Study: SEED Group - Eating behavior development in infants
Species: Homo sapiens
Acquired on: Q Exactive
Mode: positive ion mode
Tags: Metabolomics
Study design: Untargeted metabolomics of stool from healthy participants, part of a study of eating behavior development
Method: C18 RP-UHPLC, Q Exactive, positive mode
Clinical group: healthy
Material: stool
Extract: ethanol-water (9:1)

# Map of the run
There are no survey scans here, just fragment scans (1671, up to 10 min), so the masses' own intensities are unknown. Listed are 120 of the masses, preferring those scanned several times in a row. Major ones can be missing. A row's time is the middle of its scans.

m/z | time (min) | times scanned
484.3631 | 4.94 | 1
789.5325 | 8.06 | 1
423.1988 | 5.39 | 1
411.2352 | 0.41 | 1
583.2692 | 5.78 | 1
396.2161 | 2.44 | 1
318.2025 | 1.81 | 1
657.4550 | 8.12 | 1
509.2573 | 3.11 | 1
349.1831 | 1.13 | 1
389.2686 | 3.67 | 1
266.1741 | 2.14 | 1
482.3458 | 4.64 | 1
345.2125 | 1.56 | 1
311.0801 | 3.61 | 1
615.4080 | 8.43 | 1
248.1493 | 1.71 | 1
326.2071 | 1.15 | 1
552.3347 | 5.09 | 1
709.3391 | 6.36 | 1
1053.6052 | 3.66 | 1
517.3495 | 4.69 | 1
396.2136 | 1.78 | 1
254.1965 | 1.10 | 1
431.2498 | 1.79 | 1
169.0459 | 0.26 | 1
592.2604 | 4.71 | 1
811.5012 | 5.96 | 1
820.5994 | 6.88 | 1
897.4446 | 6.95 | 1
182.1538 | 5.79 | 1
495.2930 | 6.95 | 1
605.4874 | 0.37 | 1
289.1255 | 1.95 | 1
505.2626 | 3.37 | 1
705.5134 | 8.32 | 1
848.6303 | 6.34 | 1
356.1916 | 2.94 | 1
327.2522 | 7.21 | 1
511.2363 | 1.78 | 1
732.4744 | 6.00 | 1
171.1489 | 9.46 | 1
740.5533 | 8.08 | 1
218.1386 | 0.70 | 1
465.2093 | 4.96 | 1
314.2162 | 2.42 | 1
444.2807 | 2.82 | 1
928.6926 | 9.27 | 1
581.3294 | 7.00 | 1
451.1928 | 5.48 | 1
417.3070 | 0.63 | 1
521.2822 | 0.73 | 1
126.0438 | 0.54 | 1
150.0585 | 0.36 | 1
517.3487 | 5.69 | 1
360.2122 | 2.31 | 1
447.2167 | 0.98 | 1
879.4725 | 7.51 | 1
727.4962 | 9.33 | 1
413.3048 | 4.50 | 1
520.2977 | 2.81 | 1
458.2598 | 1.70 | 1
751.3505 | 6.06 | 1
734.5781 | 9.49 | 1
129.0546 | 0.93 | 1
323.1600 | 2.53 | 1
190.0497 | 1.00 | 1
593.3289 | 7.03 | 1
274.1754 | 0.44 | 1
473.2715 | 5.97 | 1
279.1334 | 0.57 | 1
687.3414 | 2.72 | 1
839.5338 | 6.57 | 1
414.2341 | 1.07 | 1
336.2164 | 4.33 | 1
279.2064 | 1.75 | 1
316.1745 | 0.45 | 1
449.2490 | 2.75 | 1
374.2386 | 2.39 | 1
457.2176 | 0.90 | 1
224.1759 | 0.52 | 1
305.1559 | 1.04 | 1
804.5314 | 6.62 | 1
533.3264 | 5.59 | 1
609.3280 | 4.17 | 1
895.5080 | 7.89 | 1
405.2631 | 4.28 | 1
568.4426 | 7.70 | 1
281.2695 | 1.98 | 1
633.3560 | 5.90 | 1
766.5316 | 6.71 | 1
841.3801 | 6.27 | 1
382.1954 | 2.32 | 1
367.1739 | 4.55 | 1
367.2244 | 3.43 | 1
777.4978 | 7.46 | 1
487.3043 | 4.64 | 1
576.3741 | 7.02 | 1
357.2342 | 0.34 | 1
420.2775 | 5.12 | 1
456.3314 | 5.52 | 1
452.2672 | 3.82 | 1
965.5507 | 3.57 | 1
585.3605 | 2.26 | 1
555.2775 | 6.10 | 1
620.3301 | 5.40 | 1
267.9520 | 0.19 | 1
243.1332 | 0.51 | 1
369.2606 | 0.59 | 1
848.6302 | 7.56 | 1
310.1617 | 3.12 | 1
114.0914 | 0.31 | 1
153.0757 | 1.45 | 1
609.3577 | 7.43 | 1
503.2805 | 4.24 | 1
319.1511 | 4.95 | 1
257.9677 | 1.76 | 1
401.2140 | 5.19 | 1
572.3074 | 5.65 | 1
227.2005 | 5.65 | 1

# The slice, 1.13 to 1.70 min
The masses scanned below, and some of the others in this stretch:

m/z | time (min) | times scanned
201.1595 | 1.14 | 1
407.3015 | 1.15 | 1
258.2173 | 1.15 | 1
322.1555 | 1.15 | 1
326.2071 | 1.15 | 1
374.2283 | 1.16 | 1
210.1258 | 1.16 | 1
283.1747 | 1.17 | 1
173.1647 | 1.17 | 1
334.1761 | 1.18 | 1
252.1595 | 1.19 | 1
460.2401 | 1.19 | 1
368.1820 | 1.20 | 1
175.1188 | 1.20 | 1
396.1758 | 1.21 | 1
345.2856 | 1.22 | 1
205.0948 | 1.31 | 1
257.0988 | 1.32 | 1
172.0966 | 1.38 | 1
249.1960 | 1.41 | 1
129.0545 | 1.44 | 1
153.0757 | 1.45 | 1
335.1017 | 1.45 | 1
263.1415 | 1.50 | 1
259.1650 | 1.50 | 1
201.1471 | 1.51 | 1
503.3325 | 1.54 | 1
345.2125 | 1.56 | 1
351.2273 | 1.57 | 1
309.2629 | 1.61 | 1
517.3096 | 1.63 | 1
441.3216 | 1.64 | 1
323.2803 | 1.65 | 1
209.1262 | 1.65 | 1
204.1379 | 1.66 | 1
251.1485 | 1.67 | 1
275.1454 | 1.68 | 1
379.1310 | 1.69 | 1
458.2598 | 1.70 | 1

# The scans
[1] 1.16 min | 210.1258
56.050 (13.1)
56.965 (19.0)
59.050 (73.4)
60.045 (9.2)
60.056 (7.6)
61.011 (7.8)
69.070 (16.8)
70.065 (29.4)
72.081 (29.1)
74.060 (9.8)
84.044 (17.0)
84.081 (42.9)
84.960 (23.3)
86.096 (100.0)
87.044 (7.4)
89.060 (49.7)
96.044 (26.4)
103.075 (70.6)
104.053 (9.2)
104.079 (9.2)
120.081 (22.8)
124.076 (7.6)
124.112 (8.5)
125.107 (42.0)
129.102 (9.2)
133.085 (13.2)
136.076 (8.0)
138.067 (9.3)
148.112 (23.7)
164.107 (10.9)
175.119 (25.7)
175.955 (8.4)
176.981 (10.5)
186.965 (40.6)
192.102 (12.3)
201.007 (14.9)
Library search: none. Tentative formulas, best first: C8H21NO3P+ 0.13. By mass alone: 164.107 C10H14NO+, 148.112 C10H14N+, 124.076 C7H10NO+, 120.081 C8H10N+, 89.060 C4H9O2+, 86.096 C5H12N+, 84.081 C5H10N+, 74.060 C3H8NO+, 72.081 C4H10N+, 70.065 C4H8N+, 69.070 C5H9+, 60.045 C2H6NO+, 59.050 C3H7O+, 56.050 C3H6N+. Possible markers: 120.081 (phenylalanine immonium), 89.060 (polyethylene glycol unit), 86.096 (leucine or isoleucine immonium).

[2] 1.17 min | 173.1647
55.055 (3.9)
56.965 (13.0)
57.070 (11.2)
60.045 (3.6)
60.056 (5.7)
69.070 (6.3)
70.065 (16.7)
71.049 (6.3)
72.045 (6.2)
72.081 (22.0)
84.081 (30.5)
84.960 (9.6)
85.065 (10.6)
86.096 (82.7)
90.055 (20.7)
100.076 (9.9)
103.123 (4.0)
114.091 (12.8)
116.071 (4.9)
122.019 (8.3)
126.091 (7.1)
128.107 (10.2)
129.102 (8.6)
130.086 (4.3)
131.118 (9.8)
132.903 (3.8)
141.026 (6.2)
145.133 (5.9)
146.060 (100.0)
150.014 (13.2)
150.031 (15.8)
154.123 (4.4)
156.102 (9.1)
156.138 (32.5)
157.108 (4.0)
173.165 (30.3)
C9H21N2O+; most likely C9H20N2O as [M+H]+. No structure assigned.
Peak formulas, by exact mass:
57.070 C4H9+
69.070 C5H9+
70.065 C4H8N+
71.049 C4H7O+
72.045 C3H6NO+
72.081 C4H10N+
84.081 C5H10N+ (C4H11NO lost)
85.065 C5H9O+ (C4H12N2 lost)
86.096 C5H12N+ (C4H9NO lost)
100.076 C5H10NO+ (C4H11N lost)
103.123 C5H15N2+ (C4H6O lost)
114.091 C6H12NO+ (C3H9N lost)
128.107 C7H14NO+ (C2H7N lost)
129.102 C6H13N2O+ (C3H8 lost)
131.118 C6H15N2O+ (C3H6 lost)
145.133 C7H17N2O+ (C2H4 lost)
156.138 C9H18NO+ (NH3 lost)
173.165 C9H21N2O+ precursor

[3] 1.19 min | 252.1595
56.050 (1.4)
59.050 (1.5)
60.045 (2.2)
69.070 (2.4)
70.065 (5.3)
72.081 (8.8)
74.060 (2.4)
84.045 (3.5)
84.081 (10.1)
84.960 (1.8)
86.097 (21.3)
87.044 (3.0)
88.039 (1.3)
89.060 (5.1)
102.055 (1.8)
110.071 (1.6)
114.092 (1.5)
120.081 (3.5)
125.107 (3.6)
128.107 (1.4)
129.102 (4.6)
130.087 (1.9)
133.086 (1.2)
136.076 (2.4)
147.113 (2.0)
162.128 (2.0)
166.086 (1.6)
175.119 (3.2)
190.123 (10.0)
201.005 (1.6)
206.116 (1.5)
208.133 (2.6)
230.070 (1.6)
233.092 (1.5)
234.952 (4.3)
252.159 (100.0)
Ion formula probably C14H22NO3+.
Peak formulas, by exact mass:
56.050 C3H6N+
59.050 C3H7O+
60.045 C2H6NO+
69.070 C5H9+
70.065 C4H8N+
72.081 C4H10N+
74.060 C3H8NO+
84.045 C4H6NO+
84.081 C5H10N+
86.097 C5H12N+
87.044 C4H7O2+
88.039 C3H6NO2+
102.055 C4H8NO2+
114.092 C6H12NO+
120.081 C8H10N+
128.107 C7H14NO+
130.087 C6H12NO2+
136.076 C8H10NO+
162.128 C11H16N+ (C3H6O3 lost)
166.086 C9H12NO2+ (C5H10O lost)
190.123 C12H16NO+ (C2H6O2 lost)
208.133 C12H18NO2+ (C2H4O lost)
252.159 C14H22NO3+ precursor

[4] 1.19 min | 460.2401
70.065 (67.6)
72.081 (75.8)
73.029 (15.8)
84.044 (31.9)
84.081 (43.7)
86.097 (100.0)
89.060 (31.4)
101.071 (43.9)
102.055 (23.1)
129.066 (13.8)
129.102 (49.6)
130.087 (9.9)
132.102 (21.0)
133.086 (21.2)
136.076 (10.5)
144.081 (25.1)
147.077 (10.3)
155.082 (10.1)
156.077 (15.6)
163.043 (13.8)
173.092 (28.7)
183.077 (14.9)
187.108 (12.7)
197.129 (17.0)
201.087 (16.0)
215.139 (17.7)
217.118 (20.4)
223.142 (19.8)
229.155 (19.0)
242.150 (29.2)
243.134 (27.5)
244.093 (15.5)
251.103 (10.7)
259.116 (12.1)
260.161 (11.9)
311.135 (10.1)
C19H34N5O8+; most likely C19H33N5O8 as [M+H]+. No structure assigned.
Peak formulas, by exact mass:
70.065 C4H8N+
72.081 C4H10N+
73.029 C3H5O2+
84.044 C4H6NO+
84.081 C5H10N+
86.097 C5H12N+
89.060 C4H9O2+
101.071 C4H9N2O+
102.055 C4H8NO2+
129.066 C5H9N2O2+
129.102 C6H13N2O+
130.087 C6H12NO2+
132.102 C6H14NO2+
136.076 C8H10NO+
144.081 C10H10N+
147.077 C5H11N2O3+
155.082 C7H11N2O2+
156.077 C6H10N3O2+
173.092 C7H13N2O3+
183.077 C8H11N2O3+
187.108 C8H15N2O3+
197.129 C10H17N2O2+
201.087 C8H13N2O4+
215.139 C10H19N2O3+
217.118 C9H17N2O4+
229.155 C11H21N2O3+
242.150 C11H20N3O3+
243.134 C11H19N2O4+
244.093 C9H14N3O5+
251.103 C12H15N2O4+
259.116 C10H17N3O5+•
260.161 C11H22N3O4+
311.135 C13H19N4O5+

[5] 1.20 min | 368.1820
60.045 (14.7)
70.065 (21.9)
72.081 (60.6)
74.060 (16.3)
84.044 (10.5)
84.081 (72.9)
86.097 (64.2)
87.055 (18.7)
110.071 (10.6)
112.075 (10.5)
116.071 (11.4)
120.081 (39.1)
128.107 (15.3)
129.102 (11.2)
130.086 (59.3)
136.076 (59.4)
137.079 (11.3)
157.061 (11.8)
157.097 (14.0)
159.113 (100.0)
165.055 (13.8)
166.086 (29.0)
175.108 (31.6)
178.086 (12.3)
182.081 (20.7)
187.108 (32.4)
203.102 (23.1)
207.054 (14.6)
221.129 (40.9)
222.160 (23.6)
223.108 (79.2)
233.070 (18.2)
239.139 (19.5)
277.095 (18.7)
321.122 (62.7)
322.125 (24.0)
Ion formula probably C17H26N3O6+. The call may need more than this one scan.
Structure candidates for C17H25N3O6 [M+H]+, most likely first:
0.25 Ser-Tyr-Val, CC(C)C(NC(=O)C(Cc1ccc(O)cc1)NC(=O)C(N)CO)C(=O)O
0.16 Tyr-Ser-Val, CC(C)C(NC(=O)C(CO)NC(=O)C(N)Cc1ccc(O)cc1)C(=O)O
0.59 something else
Peak formulas, by exact mass:
60.045 C2H6NO+
70.065 C4H8N+
72.081 C4H10N+
74.060 C3H8NO+
84.044 C4H6NO+
84.081 C5H10N+
86.097 C5H12N+
87.055 C3H7N2O+
110.071 C5H8N3+
112.075 C6H10NO+
116.071 C5H10NO2+
120.081 C8H10N+
128.107 C7H14NO+
129.102 C6H13N2O+
130.086 C6H12NO2+
136.076 C8H10NO+
157.061 C6H9N2O3+
157.097 C7H13N2O2+
159.113 C7H15N2O2+
165.055 C9H9O3+
166.086 C9H12NO2+
175.108 C7H15N2O3+
178.086 C10H12NO2+
182.081 C9H12NO3+
187.108 C8H15N2O3+
203.102 C8H15N2O4+
221.129 C12H17N2O2+
222.160 C12H20N3O+
223.108 C11H15N2O3+
233.070 C12H11NO4+•
239.139 C12H19N2O3+
277.095 C14H15NO5+•
321.122 C16H19NO6+•

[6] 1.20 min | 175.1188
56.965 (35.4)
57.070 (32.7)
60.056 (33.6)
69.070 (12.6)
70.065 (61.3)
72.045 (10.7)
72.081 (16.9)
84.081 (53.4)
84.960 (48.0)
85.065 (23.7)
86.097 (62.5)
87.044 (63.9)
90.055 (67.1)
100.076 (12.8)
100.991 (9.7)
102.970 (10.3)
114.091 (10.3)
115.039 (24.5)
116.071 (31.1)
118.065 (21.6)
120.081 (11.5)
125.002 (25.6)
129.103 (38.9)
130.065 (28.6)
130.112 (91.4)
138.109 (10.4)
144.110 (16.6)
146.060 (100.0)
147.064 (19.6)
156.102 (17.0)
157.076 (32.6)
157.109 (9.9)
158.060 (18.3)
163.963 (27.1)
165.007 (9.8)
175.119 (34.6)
Ion formula probably C6H15N4O2+.

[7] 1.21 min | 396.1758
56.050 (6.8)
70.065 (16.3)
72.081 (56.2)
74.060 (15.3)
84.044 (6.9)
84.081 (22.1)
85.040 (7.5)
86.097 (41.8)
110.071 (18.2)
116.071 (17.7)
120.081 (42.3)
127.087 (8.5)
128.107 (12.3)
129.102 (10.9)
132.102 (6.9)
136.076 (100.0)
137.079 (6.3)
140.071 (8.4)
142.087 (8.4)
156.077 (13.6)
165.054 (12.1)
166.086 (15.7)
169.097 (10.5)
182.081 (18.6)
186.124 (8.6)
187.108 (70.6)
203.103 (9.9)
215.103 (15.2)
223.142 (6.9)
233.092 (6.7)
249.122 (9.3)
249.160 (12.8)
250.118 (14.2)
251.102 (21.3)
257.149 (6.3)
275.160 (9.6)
[M+H]+ of C18H25N3O7; a weak lead is Asp-Val-Tyr, CC(C)C(NC(=O)C(N)CC(=O)O)C(=O)NC(Cc1ccc(O)cc1)C(=O)O or something close to it. Class: Polypeptides.
Peak formulas, by exact mass:
56.050 C3H6N+
70.065 C4H8N+
72.081 C4H10N+
74.060 C3H8NO+
84.044 C4H6NO+
84.081 C5H10N+
85.040 C3H5N2O+
86.097 C5H12N+
110.071 C5H8N3+
116.071 C5H10NO2+
120.081 C8H10N+
127.087 C6H11N2O+
128.107 C7H14NO+
129.102 C6H13N2O+
132.102 C6H14NO2+
136.076 C8H10NO+
140.071 C7H10NO2+
142.087 C7H12NO2+
156.077 C6H10N3O2+
165.054 C9H9O3+
166.086 C9H12NO2+
169.097 C8H13N2O2+
182.081 C9H12NO3+
186.124 C8H16N3O2+
187.108 C8H15N2O3+
203.103 C8H15N2O4+
215.103 C9H15N2O4+
233.092 C12H13N2O3+
249.122 C13H17N2O3+
249.160 C14H21N2O2+
250.118 C12H16N3O3+
251.102 C12H15N2O4+
257.149 C12H21N2O4+
275.160 C12H23N2O5+

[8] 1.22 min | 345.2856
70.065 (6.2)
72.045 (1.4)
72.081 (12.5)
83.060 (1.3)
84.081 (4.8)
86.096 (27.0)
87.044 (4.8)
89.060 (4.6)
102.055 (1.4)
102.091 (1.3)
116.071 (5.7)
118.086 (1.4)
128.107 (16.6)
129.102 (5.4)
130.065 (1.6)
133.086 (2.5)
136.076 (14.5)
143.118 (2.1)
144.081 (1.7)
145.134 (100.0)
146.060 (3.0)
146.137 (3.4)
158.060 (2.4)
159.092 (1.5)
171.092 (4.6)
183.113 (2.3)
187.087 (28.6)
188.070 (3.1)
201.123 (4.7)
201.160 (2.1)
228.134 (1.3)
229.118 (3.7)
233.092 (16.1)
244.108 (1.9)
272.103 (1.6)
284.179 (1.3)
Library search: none. Tentative formulas, best first: C17H37N4O3+ 0.14. By mass alone: 116.071 C5H10NO2+, 86.096 C5H12N+, 72.081 C4H10N+, 70.065 C4H8N+. Possible markers: 86.096 (leucine or isoleucine immonium).

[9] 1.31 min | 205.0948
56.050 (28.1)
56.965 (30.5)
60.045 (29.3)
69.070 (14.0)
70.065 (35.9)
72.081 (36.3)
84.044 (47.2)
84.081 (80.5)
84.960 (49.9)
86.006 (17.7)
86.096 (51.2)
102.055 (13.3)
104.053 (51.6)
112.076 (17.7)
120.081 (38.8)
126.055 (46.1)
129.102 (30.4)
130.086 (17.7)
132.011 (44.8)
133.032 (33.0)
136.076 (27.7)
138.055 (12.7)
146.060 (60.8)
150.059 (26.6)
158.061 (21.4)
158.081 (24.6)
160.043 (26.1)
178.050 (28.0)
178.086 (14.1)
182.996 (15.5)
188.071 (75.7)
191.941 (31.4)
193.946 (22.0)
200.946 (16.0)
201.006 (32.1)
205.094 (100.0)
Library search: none. Formula: undetermined. By mass alone: 126.055 C6H8NO2+, 120.081 C8H10N+, 102.055 C4H8NO2+, 86.096 C5H12N+, 84.081 C5H10N+, 84.044 C4H6NO+, 72.081 C4H10N+, 70.065 C4H8N+, 69.070 C5H9+, 60.045 C2H6NO+, 56.050 C3H6N+. Possible markers: 120.081 (phenylalanine immonium), 86.096 (leucine or isoleucine immonium), 84.081 (lysine or pipecolate immonium).

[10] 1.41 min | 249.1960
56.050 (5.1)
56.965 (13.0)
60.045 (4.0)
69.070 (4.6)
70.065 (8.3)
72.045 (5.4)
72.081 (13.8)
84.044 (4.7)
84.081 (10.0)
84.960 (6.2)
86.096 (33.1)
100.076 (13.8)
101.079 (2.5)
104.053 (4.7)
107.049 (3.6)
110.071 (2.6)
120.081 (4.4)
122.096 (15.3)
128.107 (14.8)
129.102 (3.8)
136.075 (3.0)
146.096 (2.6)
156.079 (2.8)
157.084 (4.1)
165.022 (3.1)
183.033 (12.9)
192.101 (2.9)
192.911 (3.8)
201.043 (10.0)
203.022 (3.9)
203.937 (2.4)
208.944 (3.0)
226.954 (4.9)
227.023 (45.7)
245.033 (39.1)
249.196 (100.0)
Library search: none. Formula: undetermined. By mass alone: 146.096 C10H12N+, 122.096 C8H12N+, 120.081 C8H10N+, 86.096 C5H12N+, 84.081 C5H10N+, 84.044 C4H6NO+, 72.081 C4H10N+, 72.045 C3H6NO+, 70.065 C4H8N+, 69.070 C5H9+, 60.045 C2H6NO+, 56.050 C3H6N+. Possible markers: 86.096 (leucine or isoleucine immonium), 84.081 (lysine or pipecolate immonium), 70.065 (proline immonium).

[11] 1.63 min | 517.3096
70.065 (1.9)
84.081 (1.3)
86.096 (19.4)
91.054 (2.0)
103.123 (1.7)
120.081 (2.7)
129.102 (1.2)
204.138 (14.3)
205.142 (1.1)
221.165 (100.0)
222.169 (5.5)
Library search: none. Tentative formulas, best first: C25H45N2O9+ 0.10. By mass alone: 86.096 C5H12N+. Possible markers: 86.096 (leucine or isoleucine immonium).

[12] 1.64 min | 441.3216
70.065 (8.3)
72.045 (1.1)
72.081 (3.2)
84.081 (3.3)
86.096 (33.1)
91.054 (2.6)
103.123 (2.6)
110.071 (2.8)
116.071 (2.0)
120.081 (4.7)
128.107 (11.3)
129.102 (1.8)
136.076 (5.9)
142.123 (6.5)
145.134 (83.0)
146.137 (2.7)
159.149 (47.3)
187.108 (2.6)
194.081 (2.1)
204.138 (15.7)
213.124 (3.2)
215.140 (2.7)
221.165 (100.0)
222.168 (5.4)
C26H41N4O2+; most likely C13H20N2O as [2M+H]+. No structure assigned. Another ion of the same compound would help confirm this.
Peak formulas, by exact mass:
70.065 C4H8N+
86.096 C5H12N+
120.081 C8H10N+
128.107 C7H14NO+
136.076 C8H10NO+
142.123 C8H16NO+
145.134 C7H17N2O+
159.149 C8H19N2O+
204.138 C13H18NO+
221.165 C13H21N2O+

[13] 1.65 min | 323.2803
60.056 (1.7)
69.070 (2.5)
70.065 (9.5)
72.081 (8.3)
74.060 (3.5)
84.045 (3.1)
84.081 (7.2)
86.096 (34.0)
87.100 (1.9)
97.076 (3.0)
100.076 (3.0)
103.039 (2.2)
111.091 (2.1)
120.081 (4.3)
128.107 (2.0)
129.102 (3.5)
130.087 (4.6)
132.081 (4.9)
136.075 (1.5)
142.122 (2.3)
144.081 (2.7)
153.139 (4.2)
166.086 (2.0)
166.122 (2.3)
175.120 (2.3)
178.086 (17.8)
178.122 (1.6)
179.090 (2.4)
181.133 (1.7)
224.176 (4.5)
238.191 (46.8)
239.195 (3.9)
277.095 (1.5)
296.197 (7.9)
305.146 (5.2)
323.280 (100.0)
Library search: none. Formula: undetermined. By mass alone: 153.139 C9H17N2+, 120.081 C8H10N+, 97.076 C5H9N2+, 86.096 C5H12N+, 84.081 C5H10N+, 84.045 C4H6NO+, 74.060 C3H8NO+, 72.081 C4H10N+, 70.065 C4H8N+, 69.070 C5H9+. Possible markers: 86.096 (leucine or isoleucine immonium), 84.081 (lysine or pipecolate immonium), 70.065 (proline immonium).

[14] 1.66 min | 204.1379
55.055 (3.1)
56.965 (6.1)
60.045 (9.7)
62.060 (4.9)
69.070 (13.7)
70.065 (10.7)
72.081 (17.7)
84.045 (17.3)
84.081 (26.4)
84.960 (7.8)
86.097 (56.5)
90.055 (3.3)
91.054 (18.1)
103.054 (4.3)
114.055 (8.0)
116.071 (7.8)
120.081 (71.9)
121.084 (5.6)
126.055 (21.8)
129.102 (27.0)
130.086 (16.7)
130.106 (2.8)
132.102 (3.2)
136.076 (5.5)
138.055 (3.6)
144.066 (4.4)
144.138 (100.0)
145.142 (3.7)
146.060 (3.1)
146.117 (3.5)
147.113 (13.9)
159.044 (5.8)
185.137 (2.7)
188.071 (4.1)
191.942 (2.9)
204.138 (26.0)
Elutes with scan 12, and the two masses fit one molecule, C13H20N2O, as [2M+H]+ there and [M+H-NH3]+ here. The ion is then C13H18NO+.
Peak formulas, by exact mass:
60.045 C2H6NO+
62.060 C2H8NO+
69.070 C5H9+
70.065 C4H8N+
72.081 C4H10N+
84.045 C4H6NO+
84.081 C5H10N+
86.097 C5H12N+
91.054 C7H7+
103.054 C8H7+
120.081 C8H10N+ (C5H8O lost)
136.076 C8H10NO+ (C5H8 lost)
204.138 C13H18NO+ precursor

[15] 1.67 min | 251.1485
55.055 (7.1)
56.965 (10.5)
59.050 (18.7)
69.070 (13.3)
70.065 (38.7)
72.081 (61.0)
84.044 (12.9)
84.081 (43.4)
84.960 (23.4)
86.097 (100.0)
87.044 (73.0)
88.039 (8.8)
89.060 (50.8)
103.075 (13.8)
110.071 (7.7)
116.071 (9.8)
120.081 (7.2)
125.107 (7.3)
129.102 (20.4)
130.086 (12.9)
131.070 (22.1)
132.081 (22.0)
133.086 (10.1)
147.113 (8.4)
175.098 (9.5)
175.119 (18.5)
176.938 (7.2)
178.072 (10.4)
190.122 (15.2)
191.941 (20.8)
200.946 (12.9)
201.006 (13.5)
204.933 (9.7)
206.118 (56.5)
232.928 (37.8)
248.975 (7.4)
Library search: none. Formula: undetermined. By mass alone: 147.113 C6H15N2O2+, 132.081 C9H10N+, 125.107 C7H13N2+, 120.081 C8H10N+, 116.071 C5H10NO2+, 89.060 C4H9O2+, 88.039 C3H6NO2+, 87.044 C4H7O2+, 86.097 C5H12N+, 84.081 C5H10N+, 84.044 C4H6NO+, 72.081 C4H10N+, 70.065 C4H8N+, 69.070 C5H9+, 59.050 C3H7O+, 55.055 C4H7+. Possible markers: 89.060 (polyethylene glycol unit), 86.097 (leucine or isoleucine immonium), 84.081 (lysine or pipecolate immonium).

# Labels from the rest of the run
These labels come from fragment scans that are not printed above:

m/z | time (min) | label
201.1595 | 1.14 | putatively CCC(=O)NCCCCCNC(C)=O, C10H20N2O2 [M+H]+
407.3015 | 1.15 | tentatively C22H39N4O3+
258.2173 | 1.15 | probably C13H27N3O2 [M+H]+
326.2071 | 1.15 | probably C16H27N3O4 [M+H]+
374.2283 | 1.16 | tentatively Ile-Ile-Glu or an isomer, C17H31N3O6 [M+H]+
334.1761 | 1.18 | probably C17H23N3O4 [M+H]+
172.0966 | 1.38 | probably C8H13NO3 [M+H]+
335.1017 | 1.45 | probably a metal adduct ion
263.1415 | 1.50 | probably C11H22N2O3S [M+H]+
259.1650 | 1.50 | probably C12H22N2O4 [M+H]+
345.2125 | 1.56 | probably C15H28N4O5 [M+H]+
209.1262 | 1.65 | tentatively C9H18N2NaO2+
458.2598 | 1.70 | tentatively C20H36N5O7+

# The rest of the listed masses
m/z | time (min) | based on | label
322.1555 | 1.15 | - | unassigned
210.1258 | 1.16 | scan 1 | unassigned
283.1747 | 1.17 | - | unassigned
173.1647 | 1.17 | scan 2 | probably C9H20N2O [M+H]+
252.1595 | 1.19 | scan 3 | tentatively C14H22NO3+
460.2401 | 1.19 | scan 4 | probably C19H33N5O8 [M+H]+
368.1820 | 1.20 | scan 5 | tentatively C17H26N3O6+
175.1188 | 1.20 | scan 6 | tentatively C6H15N4O2+
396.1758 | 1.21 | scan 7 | tentatively Asp-Val-Tyr or an isomer, C18H25N3O7 [M+H]+
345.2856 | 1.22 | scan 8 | unassigned
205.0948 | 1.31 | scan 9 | unassigned
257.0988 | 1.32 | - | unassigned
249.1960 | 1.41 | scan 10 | unassigned
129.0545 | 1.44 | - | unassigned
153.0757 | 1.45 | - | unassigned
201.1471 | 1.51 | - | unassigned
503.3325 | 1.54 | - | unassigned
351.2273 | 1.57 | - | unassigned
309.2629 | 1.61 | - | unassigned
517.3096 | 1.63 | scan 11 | unassigned
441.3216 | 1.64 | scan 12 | probably C13H20N2O [2M+H]+
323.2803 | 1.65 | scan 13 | unassigned
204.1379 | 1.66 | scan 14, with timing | probably [M+H-NH3]+ of the molecule that gives 441.3216 (C13H20N2O)
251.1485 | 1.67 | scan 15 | unassigned
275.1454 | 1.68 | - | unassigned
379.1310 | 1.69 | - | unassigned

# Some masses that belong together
- At 1.64 min, 2 masses probably come from one molecule, C13H20N2O: 441.3216 [2M+H]+ and 204.1379 [M+H-NH3]+.